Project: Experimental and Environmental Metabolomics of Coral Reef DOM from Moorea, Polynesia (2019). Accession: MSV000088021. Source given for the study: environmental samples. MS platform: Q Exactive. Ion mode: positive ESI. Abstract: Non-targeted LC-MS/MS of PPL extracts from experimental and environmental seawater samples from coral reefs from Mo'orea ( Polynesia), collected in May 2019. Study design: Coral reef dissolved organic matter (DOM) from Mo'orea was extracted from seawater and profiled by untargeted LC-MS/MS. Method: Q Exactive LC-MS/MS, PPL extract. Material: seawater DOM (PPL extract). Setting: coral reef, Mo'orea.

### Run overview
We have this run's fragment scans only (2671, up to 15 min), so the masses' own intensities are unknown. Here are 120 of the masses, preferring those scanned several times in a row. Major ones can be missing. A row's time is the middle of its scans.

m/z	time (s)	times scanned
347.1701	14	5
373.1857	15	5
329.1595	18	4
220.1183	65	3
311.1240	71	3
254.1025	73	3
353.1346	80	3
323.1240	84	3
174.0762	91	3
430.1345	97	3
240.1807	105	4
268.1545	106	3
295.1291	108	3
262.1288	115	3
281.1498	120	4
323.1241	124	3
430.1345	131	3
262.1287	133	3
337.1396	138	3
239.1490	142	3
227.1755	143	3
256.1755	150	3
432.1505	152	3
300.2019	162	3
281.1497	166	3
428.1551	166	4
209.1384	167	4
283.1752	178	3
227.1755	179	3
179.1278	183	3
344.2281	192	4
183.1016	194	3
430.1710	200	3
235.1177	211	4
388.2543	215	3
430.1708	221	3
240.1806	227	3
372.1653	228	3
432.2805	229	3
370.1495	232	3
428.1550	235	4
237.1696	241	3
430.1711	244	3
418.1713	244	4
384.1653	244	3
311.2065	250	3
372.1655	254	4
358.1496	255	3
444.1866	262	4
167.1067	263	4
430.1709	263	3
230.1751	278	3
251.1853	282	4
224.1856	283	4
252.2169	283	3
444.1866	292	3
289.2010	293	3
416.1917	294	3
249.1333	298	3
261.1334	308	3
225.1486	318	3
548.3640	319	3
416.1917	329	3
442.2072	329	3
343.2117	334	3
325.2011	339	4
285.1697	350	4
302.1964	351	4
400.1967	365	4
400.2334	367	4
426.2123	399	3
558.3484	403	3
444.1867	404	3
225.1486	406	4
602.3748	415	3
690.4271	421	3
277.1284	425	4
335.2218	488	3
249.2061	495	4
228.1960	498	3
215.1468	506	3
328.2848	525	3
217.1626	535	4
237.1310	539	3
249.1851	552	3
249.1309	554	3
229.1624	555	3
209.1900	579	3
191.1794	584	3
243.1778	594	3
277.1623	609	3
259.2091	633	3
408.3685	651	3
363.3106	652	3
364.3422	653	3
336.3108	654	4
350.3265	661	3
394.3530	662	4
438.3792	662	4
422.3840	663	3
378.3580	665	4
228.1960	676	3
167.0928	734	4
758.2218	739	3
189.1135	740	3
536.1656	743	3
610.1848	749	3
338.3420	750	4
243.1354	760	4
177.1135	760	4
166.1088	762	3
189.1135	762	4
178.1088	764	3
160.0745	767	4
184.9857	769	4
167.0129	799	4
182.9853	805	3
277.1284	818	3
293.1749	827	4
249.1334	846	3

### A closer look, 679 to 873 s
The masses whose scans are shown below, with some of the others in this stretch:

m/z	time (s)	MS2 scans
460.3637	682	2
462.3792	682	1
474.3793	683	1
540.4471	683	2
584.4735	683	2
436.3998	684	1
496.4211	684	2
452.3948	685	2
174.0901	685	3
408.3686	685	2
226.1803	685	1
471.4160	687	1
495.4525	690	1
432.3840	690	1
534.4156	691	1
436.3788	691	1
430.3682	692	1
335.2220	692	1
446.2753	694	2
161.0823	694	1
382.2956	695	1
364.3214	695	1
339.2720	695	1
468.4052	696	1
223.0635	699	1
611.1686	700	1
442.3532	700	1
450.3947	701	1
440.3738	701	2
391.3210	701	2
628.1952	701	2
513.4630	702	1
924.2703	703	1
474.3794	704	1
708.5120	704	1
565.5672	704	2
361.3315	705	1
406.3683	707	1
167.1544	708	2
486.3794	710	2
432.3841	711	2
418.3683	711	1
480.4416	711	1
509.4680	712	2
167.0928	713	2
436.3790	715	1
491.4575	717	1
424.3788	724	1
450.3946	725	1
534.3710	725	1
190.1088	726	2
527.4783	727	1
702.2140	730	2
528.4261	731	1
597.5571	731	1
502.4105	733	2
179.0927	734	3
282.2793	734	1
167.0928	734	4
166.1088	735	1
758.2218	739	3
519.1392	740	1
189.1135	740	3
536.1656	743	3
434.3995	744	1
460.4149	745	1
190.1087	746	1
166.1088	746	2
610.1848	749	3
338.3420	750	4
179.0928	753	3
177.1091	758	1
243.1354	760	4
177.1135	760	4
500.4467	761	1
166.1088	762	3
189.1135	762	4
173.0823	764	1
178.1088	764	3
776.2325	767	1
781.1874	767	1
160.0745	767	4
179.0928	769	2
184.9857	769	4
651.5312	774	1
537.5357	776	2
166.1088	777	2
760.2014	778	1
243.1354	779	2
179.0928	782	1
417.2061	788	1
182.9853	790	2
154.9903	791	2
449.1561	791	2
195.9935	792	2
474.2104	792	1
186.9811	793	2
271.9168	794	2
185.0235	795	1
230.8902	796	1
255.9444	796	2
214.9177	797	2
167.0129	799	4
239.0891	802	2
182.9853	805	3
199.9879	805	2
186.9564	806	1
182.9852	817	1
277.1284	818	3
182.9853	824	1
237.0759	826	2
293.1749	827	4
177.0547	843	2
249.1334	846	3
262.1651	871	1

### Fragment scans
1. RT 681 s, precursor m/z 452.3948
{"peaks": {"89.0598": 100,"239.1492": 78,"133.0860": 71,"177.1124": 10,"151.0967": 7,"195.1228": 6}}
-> [M+NH4]+ of C24H50O6; probably CCCCCCCCCCCCCCOCCOCCOCCOCCOCCO or a near isomer. Estimated probability 0.75. Likely class: Organooxygen compounds.

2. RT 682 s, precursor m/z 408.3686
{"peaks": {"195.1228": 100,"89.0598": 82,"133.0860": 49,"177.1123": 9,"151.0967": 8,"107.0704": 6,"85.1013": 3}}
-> Tentatively 2-[2-[2-(2-tetradecoxyethoxy)ethoxy]ethoxy]ethanol, CCCCCCCCCCCCCCOCCOCCOCCOCCO or a related isomer (C22H46O5, [M+NH4]+). Estimated probability 0.65. Likely class: Organooxygen compounds.

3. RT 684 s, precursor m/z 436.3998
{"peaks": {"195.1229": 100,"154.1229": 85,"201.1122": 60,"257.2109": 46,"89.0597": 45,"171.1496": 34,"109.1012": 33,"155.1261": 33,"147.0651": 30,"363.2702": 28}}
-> Ion formula probably C24H54NO5+. This scan alone may not settle the call. Estimated probability 0.77.

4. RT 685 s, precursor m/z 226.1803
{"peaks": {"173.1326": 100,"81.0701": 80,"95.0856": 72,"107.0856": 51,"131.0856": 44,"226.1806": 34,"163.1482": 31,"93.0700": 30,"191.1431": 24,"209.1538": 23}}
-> Level 3: related to the [M+H-H2O]+ ion of Brassylic acid, O=C(O)CCCCCCCCCCCC(=O)O, with +HN -O (-0.9840 Da). Ion formula C13H24NO2+. Suggests O replaced by NH (such as acid to amide). The scaffold is a hypothesis.

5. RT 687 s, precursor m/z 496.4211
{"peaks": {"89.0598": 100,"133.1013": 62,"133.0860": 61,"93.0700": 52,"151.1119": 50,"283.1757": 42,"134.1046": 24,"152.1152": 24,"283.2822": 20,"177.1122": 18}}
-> Ion formula probably C26H58NO7+. Estimated probability 0.64.
Ranked candidates for C26H54O7 [M+NH4]+:
- 3,6,9,12,15,18-Hexaoxadotriacontan-1-ol, CCCCCCCCCCCCCCOCCOCCOCCOCCOCCOCCO, p=38%
- none of these, p=62%

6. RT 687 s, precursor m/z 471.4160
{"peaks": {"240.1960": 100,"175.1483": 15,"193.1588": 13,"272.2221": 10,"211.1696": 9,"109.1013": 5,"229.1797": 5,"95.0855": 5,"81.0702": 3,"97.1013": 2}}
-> By mass alone: 109.1013 C8H13+. Formula candidates: C27H55N2O4+, score 0.72.

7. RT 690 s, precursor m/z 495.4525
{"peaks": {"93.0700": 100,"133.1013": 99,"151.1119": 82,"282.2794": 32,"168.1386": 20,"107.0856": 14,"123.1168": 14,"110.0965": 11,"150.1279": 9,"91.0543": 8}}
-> Ion formula probably C30H59N2O3+. Another ion of the same compound would help confirm this. Estimated probability 0.74.

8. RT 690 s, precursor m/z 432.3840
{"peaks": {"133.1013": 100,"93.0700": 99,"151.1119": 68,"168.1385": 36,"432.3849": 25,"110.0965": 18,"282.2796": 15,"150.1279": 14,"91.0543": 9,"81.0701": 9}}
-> Likely formula C28H49NO2 ([M+H]+, ion C28H50NO2+). Estimated probability 0.77.

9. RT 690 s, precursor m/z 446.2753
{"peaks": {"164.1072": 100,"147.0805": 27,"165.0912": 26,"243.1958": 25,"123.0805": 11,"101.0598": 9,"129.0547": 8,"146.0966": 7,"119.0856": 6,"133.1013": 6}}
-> Mass differences fit C8H13NO5 to 243.1958. The ion is C22H40NO8+. This scan alone may not settle the call. Estimated probability 0.96.

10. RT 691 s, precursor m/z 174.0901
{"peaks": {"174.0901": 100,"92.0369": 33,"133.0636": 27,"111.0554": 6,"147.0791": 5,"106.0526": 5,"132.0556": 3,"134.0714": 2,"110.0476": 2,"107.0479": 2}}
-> Mass differences fit HCN to 147.0791. By mass alone: 134.0714 C7H8N3+, 132.0556 C7H6N3+.

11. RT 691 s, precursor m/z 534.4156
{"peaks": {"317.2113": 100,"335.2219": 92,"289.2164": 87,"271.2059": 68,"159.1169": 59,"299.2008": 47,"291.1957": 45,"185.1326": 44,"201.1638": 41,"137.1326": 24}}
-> Ion formula probably C32H56NO5+. This scan alone may not settle the call. Estimated probability 0.79.

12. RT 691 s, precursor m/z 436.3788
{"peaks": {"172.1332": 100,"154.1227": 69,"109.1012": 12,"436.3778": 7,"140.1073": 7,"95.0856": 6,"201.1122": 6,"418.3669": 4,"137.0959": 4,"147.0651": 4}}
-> Likely formula C27H49NO3 ([M+H]+, ion C27H50NO3+). Estimated probability 0.92.

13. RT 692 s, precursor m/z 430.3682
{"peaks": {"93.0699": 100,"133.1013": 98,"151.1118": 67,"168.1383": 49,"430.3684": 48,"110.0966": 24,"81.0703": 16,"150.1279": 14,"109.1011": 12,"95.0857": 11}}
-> The ion is C28H48NO2+. Estimated probability 1.00.

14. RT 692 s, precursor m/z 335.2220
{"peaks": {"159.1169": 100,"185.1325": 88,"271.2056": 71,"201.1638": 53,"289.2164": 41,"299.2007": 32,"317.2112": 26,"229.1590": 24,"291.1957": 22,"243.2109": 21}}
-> The ion is C20H31O4+. Estimated probability 1.00.

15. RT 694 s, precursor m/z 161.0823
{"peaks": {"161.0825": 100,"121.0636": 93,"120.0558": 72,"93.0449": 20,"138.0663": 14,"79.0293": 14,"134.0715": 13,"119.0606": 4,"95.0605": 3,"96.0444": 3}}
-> The ion is C8H9N4+. Estimated probability 1.00.

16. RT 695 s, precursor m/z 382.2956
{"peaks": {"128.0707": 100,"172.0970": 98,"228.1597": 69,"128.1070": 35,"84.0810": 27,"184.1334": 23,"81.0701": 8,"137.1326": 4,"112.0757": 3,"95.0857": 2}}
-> Ion formula probably C22H40NO4+. Estimated probability 0.85.

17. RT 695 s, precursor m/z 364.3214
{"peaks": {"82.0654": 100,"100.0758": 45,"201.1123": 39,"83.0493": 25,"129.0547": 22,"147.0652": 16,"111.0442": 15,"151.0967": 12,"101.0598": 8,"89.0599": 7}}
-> The ion is C23H42NO2+. Estimated probability 0.99.

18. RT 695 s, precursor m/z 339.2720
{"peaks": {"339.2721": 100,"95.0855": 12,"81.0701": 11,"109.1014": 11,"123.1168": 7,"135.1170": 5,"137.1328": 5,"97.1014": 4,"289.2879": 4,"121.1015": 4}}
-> By mass alone: 135.1170 C10H15+, 123.1168 C9H15+, 109.1014 C8H13+, 95.0855 C7H11+, 81.0701 C6H9+. Formula candidates: C21H39OS+, score 0.88.

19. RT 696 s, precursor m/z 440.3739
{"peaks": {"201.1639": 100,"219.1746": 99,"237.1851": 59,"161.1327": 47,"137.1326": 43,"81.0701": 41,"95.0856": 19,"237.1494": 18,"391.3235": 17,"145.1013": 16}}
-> The ion is C26H50NO4+. Estimated probability 0.91.

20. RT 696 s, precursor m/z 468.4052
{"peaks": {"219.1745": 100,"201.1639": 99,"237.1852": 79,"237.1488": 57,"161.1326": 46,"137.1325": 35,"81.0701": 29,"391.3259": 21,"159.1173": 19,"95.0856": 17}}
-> Ion formula probably C28H54NO4+. Estimated probability 0.88.

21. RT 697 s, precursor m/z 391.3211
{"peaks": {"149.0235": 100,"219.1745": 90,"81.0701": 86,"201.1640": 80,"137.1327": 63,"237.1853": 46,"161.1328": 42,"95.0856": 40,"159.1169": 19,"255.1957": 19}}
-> The ion is C25H43O3+. Estimated probability 0.97.

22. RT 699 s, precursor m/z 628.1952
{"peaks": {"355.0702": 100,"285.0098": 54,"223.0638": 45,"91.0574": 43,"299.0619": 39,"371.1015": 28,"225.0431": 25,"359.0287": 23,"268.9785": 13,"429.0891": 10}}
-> Likely siloxane background ion. Estimated probability 0.95.

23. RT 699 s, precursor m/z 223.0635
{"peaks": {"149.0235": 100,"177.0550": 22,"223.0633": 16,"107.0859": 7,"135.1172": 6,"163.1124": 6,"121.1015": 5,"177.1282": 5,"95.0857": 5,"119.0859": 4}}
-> By mass alone: 107.0859 C8H11+.

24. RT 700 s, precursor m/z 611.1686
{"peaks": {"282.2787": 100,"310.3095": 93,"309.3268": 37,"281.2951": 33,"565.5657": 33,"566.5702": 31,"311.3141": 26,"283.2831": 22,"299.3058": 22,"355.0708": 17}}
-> Likely siloxane background ion. This scan alone may not settle the call. Estimated probability 0.93.

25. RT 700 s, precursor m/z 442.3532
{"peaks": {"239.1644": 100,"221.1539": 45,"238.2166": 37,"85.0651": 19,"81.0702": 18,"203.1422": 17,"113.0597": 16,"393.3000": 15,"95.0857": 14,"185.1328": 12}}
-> The ion is C25H48NO5+. Estimated probability 0.98.

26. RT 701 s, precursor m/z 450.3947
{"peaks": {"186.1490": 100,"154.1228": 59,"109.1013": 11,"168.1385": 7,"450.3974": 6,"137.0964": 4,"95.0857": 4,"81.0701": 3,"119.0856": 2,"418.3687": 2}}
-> The ion is C28H52NO3+. Estimated probability 1.00.

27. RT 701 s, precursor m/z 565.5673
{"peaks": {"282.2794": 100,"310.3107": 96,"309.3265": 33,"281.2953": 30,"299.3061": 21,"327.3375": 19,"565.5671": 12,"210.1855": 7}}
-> [M+H]+ of C36H72N2O2; probably N-[2-(hexadecanoylamino)ethyl]octadecanamide, CCCCCCCCCCCCCCCCCC(=O)NCCNC(=O)CCCCCCCCCCCCCCC or a near isomer. Estimated probability 0.73. Likely class: Fatty Acyls.

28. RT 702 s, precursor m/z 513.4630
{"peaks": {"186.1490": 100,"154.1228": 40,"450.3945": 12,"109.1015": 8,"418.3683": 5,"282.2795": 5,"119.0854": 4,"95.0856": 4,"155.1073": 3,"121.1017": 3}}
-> Ion formula probably C30H61N2O4+. Estimated probability 0.85.

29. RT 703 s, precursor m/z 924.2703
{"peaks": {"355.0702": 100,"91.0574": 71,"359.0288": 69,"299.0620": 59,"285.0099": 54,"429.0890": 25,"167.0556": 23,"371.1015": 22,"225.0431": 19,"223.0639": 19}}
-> Likely siloxane background ion. Estimated probability 0.95.

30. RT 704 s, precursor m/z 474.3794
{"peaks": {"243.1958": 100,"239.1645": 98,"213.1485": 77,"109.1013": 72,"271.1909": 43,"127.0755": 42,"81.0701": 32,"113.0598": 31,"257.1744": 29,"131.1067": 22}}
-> Ion formula probably C26H52NO6+. Estimated probability 0.75.

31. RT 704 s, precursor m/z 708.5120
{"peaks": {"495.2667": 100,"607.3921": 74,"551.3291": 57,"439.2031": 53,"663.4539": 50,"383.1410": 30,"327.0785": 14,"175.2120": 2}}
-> Likely siloxane background ion. This scan alone may not settle the call. Estimated probability 0.93.

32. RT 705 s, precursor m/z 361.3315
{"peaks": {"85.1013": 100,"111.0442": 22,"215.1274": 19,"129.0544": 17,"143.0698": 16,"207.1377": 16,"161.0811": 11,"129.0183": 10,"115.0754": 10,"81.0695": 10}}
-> Ion formula probably C21H45O4+.

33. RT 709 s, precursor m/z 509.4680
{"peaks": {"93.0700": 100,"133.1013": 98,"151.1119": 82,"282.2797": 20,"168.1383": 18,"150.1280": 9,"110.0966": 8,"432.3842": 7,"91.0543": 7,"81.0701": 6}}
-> Ion formula probably C31H61N2O3+. Another ion of the same compound would help confirm this. Estimated probability 0.73.

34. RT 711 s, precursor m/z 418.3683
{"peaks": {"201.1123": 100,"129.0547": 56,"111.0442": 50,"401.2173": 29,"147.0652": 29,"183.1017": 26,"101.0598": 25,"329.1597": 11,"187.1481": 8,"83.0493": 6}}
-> Ion formula probably C27H48NO2+. Another ion of the same compound would help confirm this. Much of the strong signal is not assigned to this ion.

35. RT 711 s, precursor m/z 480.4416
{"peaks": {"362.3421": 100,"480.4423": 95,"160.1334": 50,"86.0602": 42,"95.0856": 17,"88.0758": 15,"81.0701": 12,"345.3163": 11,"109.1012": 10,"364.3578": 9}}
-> Ion formula probably C30H58NO3+. Estimated probability 0.53.

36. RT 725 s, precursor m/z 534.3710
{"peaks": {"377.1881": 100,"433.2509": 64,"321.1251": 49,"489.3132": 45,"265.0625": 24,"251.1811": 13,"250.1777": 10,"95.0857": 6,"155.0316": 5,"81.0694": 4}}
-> Mass differences fit C2H7N to 489.3132. By mass alone: 95.0857 C7H11+.

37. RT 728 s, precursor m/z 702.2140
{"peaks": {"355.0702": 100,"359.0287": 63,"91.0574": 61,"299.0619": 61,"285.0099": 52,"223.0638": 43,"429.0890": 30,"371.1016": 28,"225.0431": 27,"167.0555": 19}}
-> Likely siloxane background ion. Estimated probability 0.95.

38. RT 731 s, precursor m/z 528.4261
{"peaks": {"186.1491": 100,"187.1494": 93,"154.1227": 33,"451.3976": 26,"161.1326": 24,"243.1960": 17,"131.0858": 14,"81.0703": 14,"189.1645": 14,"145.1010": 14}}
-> Ion formula probably C30H58NO6+. Estimated probability 0.84.

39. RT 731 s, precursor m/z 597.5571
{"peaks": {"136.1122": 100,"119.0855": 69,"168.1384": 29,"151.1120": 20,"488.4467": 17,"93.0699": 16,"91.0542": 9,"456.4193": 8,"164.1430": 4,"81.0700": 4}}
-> By mass alone: 168.1384 C10H18NO+, 151.1120 C10H15O+, 136.1122 C9H14N+, 119.0855 C9H11+, 93.0699 C7H9+. Formula candidates: C36H73N2O4+, score 0.76.

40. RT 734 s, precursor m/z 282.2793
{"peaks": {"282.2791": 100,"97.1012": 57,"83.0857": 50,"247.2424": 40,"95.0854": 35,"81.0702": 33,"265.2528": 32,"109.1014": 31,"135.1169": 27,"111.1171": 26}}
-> Mass differences fit NH3 to 265.2528, H2O + NH3 to 247.2424. A weak lead: FA 18:1 amide, C18H35NO, [M+H]+. Estimated probability 0.63.

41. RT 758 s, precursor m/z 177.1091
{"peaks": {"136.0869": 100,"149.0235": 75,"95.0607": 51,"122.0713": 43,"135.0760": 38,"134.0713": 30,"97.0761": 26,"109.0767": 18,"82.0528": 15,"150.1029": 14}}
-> No confident match or formula.

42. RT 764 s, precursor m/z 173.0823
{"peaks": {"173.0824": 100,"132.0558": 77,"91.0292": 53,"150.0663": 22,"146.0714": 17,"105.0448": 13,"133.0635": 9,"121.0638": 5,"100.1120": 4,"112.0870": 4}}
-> The ion is C9H9N4+. Estimated probability 0.96.

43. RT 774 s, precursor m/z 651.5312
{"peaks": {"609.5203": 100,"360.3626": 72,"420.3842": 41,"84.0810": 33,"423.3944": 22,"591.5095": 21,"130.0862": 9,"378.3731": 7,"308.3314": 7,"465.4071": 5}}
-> Mass differences fit C2H2O to 609.5203, C2H4O2 to 591.5095. Ion formula probably C38H71N2O6+. Estimated probability 0.84.

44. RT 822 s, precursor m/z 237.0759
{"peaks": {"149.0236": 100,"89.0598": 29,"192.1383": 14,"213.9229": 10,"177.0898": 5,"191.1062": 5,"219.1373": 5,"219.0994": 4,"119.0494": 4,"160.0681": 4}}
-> The ion is C12H13O5+. Estimated probability 1.00.

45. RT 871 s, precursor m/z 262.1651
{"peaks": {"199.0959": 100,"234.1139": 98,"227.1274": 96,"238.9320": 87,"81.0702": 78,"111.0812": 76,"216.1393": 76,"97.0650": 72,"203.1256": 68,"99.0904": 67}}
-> Mass differences fit H2O + NH3 to 227.1274. Ion formula probably C12H24NO5+. Estimated probability 0.62.

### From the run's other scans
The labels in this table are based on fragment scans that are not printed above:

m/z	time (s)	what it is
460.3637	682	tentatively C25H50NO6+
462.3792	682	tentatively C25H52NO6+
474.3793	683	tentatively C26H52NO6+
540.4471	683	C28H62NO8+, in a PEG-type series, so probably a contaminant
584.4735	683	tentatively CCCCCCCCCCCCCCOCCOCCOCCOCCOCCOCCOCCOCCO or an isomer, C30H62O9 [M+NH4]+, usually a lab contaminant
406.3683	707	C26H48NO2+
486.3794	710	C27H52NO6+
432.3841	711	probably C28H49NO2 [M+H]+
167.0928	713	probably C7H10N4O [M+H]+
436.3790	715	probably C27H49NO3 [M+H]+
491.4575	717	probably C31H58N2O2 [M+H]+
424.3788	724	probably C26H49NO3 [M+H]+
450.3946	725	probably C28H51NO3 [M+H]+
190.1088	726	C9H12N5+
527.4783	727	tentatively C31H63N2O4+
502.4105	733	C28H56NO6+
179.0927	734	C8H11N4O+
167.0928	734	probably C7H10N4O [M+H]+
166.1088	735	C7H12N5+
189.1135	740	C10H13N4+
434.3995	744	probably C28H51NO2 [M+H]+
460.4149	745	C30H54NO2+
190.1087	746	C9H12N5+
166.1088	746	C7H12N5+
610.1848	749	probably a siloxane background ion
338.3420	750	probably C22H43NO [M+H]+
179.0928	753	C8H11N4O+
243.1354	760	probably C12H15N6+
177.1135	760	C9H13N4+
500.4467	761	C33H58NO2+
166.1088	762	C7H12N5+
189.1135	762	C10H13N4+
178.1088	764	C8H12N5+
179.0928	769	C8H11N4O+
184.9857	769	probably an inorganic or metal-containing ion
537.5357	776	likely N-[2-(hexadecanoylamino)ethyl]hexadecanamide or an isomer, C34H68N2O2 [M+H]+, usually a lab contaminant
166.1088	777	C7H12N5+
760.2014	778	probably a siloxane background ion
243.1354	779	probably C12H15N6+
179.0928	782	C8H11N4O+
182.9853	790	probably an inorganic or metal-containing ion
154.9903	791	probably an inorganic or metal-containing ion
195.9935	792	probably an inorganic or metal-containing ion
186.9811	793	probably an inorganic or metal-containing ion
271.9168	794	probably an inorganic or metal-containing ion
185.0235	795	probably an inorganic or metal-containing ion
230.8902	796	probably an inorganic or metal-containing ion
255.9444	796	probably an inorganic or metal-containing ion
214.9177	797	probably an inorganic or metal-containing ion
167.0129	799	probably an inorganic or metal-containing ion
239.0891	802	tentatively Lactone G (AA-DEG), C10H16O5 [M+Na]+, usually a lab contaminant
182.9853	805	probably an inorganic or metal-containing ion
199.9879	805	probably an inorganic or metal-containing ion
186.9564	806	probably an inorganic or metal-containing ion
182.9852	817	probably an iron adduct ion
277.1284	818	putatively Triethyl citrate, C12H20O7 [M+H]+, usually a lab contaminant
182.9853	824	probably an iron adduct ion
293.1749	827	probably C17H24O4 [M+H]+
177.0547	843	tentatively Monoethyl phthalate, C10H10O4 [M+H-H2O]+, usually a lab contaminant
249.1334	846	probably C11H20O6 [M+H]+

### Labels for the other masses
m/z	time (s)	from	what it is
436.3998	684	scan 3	tentatively C24H54NO5+
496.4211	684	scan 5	tentatively C26H58NO7+, in a PEG-type series, so probably a contaminant
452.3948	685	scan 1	likely CCCCCCCCCCCCCCOCCOCCOCCOCCOCCO or an isomer, C24H50O6 [M+NH4]+, usually a lab contaminant
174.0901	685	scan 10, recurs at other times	unlabelled (perhaps background, or a peak's tail)
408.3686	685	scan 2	tentatively 2-[2-[2-(2-tetradecoxyethoxy)ethoxy]ethoxy]ethanol or an isomer, C22H46O5 [M+NH4]+, usually a lab contaminant
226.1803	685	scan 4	C13H24NO2+
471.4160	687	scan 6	unlabelled
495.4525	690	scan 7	tentatively C30H59N2O3+
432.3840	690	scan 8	probably C28H49NO2 [M+H]+
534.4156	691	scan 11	tentatively C32H56NO5+
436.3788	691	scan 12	probably C27H49NO3 [M+H]+
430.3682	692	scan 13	C28H48NO2+
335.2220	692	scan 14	C20H31O4+
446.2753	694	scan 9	probably C22H40NO8+
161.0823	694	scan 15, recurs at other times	C8H9N4+ (perhaps background, or a peak's tail)
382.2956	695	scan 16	tentatively C22H40NO4+
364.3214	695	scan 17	C23H42NO2+
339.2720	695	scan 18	unlabelled
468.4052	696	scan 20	tentatively C28H54NO4+
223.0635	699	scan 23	unlabelled
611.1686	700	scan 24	probably a siloxane background ion
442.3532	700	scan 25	C25H48NO5+
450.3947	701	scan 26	C28H52NO3+
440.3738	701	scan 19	C26H50NO4+
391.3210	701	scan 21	C25H43O3+
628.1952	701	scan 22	probably a siloxane background ion
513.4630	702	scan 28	tentatively C30H61N2O4+
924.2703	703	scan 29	probably a siloxane background ion
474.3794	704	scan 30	tentatively C26H52NO6+
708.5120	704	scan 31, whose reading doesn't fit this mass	unlabelled
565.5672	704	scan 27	likely N-[2-(hexadecanoylamino)ethyl]octadecanamide or an isomer, C36H72N2O2 [M+H]+, usually a lab contaminant
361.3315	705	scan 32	tentatively C21H45O4+
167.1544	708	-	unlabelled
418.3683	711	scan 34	tentatively C27H48NO2+ (the spectrum may be mixed)
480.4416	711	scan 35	tentatively C30H58NO3+
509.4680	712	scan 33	tentatively C31H61N2O3+
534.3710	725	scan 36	unlabelled
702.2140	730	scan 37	probably a siloxane background ion
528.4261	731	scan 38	tentatively C30H58NO6+
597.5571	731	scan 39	unlabelled
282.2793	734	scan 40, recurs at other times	tentatively FA 18:1 amide, C18H35NO [M+H]+, usually a lab contaminant (perhaps background, or a peak's tail)
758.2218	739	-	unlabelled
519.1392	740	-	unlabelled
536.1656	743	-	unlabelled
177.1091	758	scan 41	unlabelled
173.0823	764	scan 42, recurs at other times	C9H9N4+ (perhaps background, or a peak's tail)
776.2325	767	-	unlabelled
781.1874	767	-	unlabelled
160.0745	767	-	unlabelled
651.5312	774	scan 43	tentatively C38H71N2O6+
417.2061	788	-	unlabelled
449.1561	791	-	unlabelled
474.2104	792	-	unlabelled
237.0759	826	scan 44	C12H13O5+
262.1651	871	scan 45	tentatively C12H24NO5+